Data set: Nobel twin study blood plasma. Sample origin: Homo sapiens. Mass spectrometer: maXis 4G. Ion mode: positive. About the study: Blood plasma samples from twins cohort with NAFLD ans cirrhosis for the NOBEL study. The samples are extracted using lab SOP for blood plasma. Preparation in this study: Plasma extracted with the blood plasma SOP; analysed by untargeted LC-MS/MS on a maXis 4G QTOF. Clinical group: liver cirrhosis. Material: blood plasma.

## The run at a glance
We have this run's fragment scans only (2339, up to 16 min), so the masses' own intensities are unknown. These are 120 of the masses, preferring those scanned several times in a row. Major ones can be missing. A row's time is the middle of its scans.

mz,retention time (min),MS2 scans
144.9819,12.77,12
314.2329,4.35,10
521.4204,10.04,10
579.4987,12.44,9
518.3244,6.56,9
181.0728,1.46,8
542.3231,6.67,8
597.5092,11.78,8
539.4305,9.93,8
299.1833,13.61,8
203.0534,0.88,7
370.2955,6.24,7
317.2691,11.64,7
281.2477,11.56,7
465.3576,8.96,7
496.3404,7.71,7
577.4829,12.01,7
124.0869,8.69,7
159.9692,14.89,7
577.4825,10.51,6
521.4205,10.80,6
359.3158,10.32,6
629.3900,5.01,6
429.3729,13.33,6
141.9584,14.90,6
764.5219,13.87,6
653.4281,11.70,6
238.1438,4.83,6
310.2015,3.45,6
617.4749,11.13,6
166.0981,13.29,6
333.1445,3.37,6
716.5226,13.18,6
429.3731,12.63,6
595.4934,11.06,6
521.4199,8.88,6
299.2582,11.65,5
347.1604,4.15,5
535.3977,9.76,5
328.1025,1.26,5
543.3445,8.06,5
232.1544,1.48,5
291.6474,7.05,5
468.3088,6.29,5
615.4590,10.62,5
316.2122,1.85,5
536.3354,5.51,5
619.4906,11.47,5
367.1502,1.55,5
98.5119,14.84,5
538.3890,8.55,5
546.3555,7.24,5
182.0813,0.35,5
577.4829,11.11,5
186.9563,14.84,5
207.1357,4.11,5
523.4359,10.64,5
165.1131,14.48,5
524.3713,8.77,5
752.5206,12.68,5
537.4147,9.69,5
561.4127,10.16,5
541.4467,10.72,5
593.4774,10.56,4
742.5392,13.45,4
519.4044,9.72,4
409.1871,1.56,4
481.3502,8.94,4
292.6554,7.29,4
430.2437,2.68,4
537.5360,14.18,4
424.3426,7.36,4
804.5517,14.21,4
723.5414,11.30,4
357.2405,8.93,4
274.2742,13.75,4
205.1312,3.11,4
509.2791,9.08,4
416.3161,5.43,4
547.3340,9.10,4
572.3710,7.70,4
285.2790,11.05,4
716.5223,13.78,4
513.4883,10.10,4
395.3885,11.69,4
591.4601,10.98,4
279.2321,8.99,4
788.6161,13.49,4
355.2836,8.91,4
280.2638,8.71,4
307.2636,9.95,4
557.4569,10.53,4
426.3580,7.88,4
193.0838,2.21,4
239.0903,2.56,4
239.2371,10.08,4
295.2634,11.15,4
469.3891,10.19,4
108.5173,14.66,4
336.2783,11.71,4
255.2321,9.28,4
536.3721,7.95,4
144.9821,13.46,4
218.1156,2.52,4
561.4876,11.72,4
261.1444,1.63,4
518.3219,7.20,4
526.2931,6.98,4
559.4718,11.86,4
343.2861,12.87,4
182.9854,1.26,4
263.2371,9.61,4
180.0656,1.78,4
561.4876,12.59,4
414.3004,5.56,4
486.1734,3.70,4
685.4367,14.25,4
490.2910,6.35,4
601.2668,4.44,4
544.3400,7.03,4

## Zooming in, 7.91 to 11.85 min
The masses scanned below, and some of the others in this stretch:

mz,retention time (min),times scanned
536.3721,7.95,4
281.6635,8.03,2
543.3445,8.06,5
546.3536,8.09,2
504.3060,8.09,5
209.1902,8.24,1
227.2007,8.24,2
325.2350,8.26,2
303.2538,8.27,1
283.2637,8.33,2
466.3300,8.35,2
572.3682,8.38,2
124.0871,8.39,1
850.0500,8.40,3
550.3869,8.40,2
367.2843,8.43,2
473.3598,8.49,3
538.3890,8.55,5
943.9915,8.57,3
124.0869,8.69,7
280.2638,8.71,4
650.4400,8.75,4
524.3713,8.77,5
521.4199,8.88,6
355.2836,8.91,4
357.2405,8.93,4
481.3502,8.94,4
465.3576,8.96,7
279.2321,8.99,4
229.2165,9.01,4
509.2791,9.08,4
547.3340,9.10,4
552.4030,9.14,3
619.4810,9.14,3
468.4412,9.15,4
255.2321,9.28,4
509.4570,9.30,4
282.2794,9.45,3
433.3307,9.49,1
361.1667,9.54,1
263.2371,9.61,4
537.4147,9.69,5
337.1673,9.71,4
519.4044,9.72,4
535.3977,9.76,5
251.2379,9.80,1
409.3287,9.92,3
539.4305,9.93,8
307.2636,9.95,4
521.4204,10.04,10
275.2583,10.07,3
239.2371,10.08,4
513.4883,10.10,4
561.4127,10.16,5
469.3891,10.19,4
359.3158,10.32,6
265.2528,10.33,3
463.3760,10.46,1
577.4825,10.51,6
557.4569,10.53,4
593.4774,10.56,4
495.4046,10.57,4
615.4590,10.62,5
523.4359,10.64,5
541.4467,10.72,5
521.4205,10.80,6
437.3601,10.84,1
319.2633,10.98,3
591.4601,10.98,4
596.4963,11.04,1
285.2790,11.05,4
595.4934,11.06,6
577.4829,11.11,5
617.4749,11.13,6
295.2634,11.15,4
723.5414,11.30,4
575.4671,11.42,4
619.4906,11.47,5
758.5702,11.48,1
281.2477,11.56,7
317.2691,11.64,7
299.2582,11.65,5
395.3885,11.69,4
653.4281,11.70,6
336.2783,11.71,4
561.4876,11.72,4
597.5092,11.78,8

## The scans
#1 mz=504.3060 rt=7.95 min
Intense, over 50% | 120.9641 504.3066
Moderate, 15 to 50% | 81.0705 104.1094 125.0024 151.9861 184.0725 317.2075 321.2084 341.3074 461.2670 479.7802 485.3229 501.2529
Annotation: Tentative composition C23H48NNaO7P+.

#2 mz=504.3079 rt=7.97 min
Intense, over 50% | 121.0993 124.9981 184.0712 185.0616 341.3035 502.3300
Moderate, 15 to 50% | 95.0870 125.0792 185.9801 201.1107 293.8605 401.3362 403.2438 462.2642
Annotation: Tentative composition C23H48NNaO7P+. A better scan would help confirm this.

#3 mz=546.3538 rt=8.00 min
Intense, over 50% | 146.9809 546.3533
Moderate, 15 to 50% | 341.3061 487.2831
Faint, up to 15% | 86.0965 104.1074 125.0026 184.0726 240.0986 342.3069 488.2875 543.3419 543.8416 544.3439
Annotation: C26H54NNaO7P+; most likely C26H54NO7P as [M+Na]+. No structure assigned. Estimated probability 0.84. Likely class: Glycerophospholipids.
Annotated peaks:
- 86.0965 C5H12N+
- 104.1074 C5H14NO+
- 146.9809 C2H5NaO4P+
- 341.3061 C21H41O3+
- 546.3533 precursor

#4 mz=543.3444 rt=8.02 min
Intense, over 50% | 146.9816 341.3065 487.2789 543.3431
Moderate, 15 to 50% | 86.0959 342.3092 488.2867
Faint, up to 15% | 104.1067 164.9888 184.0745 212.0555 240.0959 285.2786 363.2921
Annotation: Low-mass fragments fit 104.1067 C5H14NO+, 86.0959 C5H12N+. No confident formula. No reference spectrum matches.

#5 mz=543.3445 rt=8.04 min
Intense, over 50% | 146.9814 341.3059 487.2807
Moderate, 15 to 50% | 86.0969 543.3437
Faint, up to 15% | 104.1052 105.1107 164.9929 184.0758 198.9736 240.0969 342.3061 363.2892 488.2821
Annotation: Mass differences fit C4H8 to 487.2807. Low-mass fragments fit 86.0969 C5H12N+. No confident formula. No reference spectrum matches.

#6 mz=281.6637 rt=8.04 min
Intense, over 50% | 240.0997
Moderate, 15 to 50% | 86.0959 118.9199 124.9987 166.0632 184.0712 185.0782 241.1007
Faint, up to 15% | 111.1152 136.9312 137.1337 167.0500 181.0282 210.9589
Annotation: No confident formula. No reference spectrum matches.

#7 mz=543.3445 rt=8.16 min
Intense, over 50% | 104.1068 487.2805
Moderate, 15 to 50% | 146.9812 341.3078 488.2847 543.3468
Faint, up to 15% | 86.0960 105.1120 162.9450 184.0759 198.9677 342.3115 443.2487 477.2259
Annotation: Mass differences fit C4H8 to 487.2805. Low-mass fragments fit 104.1068 C5H14NO+, 86.0960 C5H12N+. Commonly read as 104.1068 (choline), though other structures fit. No confident formula. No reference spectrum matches.

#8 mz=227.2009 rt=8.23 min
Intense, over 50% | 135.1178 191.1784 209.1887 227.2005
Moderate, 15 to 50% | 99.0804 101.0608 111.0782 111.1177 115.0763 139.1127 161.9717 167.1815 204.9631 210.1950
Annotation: Composition C14H27O2+; not identified further.

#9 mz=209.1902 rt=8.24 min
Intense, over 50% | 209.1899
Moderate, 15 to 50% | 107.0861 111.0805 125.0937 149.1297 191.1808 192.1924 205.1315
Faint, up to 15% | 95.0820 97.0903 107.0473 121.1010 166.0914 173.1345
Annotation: Tentative composition C14H25O+.

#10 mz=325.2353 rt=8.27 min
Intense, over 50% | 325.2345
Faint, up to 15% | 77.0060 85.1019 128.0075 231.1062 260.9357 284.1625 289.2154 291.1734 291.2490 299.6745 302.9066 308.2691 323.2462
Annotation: Composition C17H34NaO4+; not identified further. This ion alone may not settle the call.

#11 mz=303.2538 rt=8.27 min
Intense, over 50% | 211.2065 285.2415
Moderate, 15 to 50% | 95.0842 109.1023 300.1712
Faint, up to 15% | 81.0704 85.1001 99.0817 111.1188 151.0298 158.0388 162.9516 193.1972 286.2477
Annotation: A weak lead: MG 14:0, C17H34O4, [M+H]+. Estimated probability 0.56.
Annotated peaks:
- 81.0704 C6H9+
- 211.2065 C14H27O+
- 285.2415 C17H33O3+

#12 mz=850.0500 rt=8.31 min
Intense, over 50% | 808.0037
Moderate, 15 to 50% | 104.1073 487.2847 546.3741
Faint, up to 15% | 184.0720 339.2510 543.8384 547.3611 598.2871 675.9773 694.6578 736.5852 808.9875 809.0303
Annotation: Mass differences fit C3H6 to 808.0037. Low-mass fragments fit 104.1073 C5H14NO+. Commonly read as 104.1073 (choline), though other structures fit. No confident formula. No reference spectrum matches.

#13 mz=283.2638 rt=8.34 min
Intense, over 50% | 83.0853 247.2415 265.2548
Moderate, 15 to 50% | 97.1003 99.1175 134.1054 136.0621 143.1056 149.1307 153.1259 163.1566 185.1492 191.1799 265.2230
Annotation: Composition C18H35O2+; not identified further. Much of the strong signal is not assigned to this ion.

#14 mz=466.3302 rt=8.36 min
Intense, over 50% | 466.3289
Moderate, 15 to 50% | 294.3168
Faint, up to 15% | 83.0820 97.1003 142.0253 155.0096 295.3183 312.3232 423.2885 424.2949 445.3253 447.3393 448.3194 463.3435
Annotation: Composition C23H49NO6P+; not identified further.

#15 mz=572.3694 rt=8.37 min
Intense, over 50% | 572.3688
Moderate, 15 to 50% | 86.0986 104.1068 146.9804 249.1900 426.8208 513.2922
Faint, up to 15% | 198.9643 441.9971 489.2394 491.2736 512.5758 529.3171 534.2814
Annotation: Tentative composition C28H56NNaO7P+.

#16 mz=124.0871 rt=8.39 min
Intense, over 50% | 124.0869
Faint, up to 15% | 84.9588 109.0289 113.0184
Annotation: Tentative composition C6H10N3+.

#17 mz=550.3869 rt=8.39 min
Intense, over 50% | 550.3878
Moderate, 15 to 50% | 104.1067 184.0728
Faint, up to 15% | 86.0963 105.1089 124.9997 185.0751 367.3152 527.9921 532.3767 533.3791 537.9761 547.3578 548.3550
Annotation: Lipid: LPC 20:1 (C28H56NO7P, [M+H]+).
Annotated peaks:
- 104.1067 C5H14NO+
- 124.9997 C2H6O4P+
- 184.0728 C5H15NO4P+
- 532.3767 C28H55NO6P+
- 550.3878 precursor

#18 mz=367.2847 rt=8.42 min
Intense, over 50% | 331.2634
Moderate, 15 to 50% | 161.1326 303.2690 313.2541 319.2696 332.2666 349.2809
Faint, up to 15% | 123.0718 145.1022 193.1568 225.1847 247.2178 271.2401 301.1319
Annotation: Composition C22H39O4+; not identified further.

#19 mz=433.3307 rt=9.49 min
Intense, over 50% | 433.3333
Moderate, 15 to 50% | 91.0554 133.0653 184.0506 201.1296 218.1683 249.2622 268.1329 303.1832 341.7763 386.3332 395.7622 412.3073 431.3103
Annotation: Tentative composition C27H45O4+. Much of the strong signal is not assigned to this ion.

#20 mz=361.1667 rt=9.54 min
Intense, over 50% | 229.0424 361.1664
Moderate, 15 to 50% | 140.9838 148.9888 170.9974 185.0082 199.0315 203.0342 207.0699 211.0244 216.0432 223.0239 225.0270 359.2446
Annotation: No confident formula. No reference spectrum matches.

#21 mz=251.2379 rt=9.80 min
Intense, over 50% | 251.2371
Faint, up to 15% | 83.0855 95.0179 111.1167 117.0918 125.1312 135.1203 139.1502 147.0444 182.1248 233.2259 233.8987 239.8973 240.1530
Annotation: Tentative composition C17H31O+. A better scan would help confirm this.

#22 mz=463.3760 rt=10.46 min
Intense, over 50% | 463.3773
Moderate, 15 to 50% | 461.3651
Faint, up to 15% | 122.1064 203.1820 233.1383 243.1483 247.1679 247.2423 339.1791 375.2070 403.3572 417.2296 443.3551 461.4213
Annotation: No confident formula. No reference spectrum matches.

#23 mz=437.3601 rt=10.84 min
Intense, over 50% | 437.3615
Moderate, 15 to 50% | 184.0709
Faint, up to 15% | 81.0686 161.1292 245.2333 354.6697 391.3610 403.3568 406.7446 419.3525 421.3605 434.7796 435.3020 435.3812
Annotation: No confident formula. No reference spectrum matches.

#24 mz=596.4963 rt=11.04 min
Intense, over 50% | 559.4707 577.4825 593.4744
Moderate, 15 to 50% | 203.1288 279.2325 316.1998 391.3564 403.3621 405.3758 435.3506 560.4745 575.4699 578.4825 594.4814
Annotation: Tentative composition C36H67O6+. The selected precursor is its M+1 isotope peak.

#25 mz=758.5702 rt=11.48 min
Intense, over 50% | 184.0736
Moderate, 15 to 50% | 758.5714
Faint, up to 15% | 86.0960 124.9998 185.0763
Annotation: A weak lead: PC 34:2, C42H80NO8P, [M+H]+. Estimated probability 0.54.
Annotated peaks:
- 124.9998 C2H6O4P+
- 184.0736 C5H15NO4P+
- 758.5714 precursor

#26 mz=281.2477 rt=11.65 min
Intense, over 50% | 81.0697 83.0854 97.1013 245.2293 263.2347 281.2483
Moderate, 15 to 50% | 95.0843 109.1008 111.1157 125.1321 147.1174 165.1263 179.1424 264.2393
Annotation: C18H33O2+; most likely C18H32O2 as [M+H]+. No structure assigned.

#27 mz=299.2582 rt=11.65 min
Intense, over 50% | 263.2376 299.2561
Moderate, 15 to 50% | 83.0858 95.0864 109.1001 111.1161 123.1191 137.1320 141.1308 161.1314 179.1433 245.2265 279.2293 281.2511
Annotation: Composition C18H35O3+; not identified further.

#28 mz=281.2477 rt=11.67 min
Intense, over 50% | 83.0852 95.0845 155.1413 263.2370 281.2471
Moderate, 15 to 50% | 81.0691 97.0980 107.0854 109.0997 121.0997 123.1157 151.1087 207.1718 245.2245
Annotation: Composition C18H33O2+; not identified further. A better scan would help confirm this.

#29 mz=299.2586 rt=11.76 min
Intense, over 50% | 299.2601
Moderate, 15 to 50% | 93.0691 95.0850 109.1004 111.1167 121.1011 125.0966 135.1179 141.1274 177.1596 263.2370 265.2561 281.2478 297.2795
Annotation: Mass differences fit H2O to 281.2478, 2 H2O to 263.2370. Low-mass fragments fit 141.1274 C9H17O+, 125.0966 C8H13O+, 111.1167 C8H15+, 109.1004 C8H13+, 95.0850 C7H11+. No confident formula. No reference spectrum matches.

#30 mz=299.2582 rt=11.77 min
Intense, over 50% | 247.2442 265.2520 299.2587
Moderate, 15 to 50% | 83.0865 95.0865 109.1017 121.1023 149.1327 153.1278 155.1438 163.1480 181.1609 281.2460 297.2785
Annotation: Composition C18H35O3+; not identified further. A better scan would help confirm this.

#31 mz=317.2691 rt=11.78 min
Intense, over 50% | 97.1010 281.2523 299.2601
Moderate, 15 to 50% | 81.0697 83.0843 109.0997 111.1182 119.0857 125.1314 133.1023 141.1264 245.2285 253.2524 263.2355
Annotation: Composition C18H37O4+; not identified further. A better scan would help confirm this.

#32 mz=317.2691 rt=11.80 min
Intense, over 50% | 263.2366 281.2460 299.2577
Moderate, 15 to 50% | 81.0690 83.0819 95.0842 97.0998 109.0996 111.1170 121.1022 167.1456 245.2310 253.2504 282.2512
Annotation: Composition C18H37O4+; not identified further.

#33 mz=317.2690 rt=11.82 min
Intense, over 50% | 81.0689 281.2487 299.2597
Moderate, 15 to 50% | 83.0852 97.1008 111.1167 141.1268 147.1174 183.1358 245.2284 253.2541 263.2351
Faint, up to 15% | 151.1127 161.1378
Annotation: C18H37O4+; most likely C18H36O4 as [M+H]+. No structure assigned.

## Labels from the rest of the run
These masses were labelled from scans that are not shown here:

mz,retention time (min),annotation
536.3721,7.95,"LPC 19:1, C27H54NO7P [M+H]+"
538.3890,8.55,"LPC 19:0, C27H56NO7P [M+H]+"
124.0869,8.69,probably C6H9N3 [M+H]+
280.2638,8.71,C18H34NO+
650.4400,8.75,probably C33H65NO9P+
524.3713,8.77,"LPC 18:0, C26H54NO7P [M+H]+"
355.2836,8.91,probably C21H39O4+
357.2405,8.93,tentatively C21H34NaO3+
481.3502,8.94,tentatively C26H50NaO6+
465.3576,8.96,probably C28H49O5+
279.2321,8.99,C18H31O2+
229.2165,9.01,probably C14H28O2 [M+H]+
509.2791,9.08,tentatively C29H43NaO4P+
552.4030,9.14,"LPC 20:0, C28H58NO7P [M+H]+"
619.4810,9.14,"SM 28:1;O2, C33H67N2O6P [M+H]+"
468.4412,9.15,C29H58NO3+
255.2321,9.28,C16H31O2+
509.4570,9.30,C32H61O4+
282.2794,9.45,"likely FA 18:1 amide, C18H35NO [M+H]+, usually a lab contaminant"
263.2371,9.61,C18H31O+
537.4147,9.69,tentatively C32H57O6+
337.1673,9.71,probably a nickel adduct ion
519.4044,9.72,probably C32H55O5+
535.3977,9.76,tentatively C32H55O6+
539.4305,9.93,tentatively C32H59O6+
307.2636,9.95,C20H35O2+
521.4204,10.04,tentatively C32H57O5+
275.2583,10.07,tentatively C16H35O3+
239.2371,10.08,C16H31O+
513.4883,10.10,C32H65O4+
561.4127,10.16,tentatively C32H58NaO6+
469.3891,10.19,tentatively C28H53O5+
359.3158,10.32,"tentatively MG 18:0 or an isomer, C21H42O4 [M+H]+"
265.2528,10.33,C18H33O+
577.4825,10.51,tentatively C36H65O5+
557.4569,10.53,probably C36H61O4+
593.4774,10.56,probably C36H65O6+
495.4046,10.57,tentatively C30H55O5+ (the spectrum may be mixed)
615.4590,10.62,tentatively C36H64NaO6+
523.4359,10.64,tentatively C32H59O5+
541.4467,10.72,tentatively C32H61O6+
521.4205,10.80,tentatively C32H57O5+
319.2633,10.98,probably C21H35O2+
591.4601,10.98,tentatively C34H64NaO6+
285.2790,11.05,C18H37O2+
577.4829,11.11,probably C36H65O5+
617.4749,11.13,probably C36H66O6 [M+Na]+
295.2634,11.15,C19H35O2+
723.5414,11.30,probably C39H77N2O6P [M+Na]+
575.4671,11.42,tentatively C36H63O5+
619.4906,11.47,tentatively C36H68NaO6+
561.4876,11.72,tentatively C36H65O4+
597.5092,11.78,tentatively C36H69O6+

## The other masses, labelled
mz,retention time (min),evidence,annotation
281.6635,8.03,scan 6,unknown
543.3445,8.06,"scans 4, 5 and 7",unknown
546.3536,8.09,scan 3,probably C26H54NO7P [M+Na]+
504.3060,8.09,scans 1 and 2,tentatively C23H48NNaO7P+
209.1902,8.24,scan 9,tentatively C14H25O+
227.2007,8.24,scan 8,probably C14H27O2+
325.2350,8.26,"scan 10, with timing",probably [M+Na]+ of the molecule that gives 303.2538 (tentatively MG 14:0)
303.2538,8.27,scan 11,"tentatively MG 14:0, C17H34O4 [M+H]+"
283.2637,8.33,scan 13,probably C18H35O2+ (the spectrum may be mixed)
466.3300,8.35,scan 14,probably C23H49NO6P+
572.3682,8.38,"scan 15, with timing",probably [M+Na]+ of the molecule that gives 550.3869 (LPC 20:1)
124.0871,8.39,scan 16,tentatively C6H10N3+
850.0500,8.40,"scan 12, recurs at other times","unknown (perhaps background, or a peak's tail)"
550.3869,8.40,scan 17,"LPC 20:1, C28H56NO7P [M+H]+"
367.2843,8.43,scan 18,probably C22H39O4+
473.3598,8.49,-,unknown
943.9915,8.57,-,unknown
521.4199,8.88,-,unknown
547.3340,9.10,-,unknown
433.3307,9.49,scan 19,tentatively C27H45O4+ (the spectrum may be mixed)
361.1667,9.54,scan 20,unknown
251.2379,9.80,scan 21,tentatively C17H31O+
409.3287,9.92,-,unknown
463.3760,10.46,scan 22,unknown
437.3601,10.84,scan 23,unknown
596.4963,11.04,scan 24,perhaps an isotope peak of C36H67O6+
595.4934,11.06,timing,probably [M+H]+ of the molecule that gives 617.4749 (C36H66O6)
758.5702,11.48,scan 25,"tentatively PC 34:2, C42H80NO8P [M+H]+"
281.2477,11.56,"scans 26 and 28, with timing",probably [M+H-2H2O]+ of the molecule that gives 317.2691 (C18H36O4)
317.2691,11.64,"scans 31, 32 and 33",probably C18H36O4 [M+H]+
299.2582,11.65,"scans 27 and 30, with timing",probably [M+H-H2O]+ of the molecule that gives 317.2691 (C18H36O4)
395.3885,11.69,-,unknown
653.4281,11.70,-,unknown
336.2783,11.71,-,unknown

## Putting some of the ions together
- At 8.27 min, 2 masses probably come from one molecule, tentatively MG 14:0 (C17H34O4): 303.2538 [M+H]+ and 325.2350 [M+Na]+.
- At 8.40 min, 2 masses probably come from one molecule, LPC 20:1 (C28H56NO7P): 550.3869 [M+H]+ and 572.3682 [M+Na]+.
- At 11.13 min, 2 masses probably come from one molecule, C36H66O6: 617.4749 [M+Na]+ and 595.4934 [M+H]+.
- At 11.64 min, 3 masses probably come from one molecule, C18H36O4: 317.2691 [M+H]+, 299.2582 [M+H-H2O]+ and 281.2477 [M+H-2H2O]+.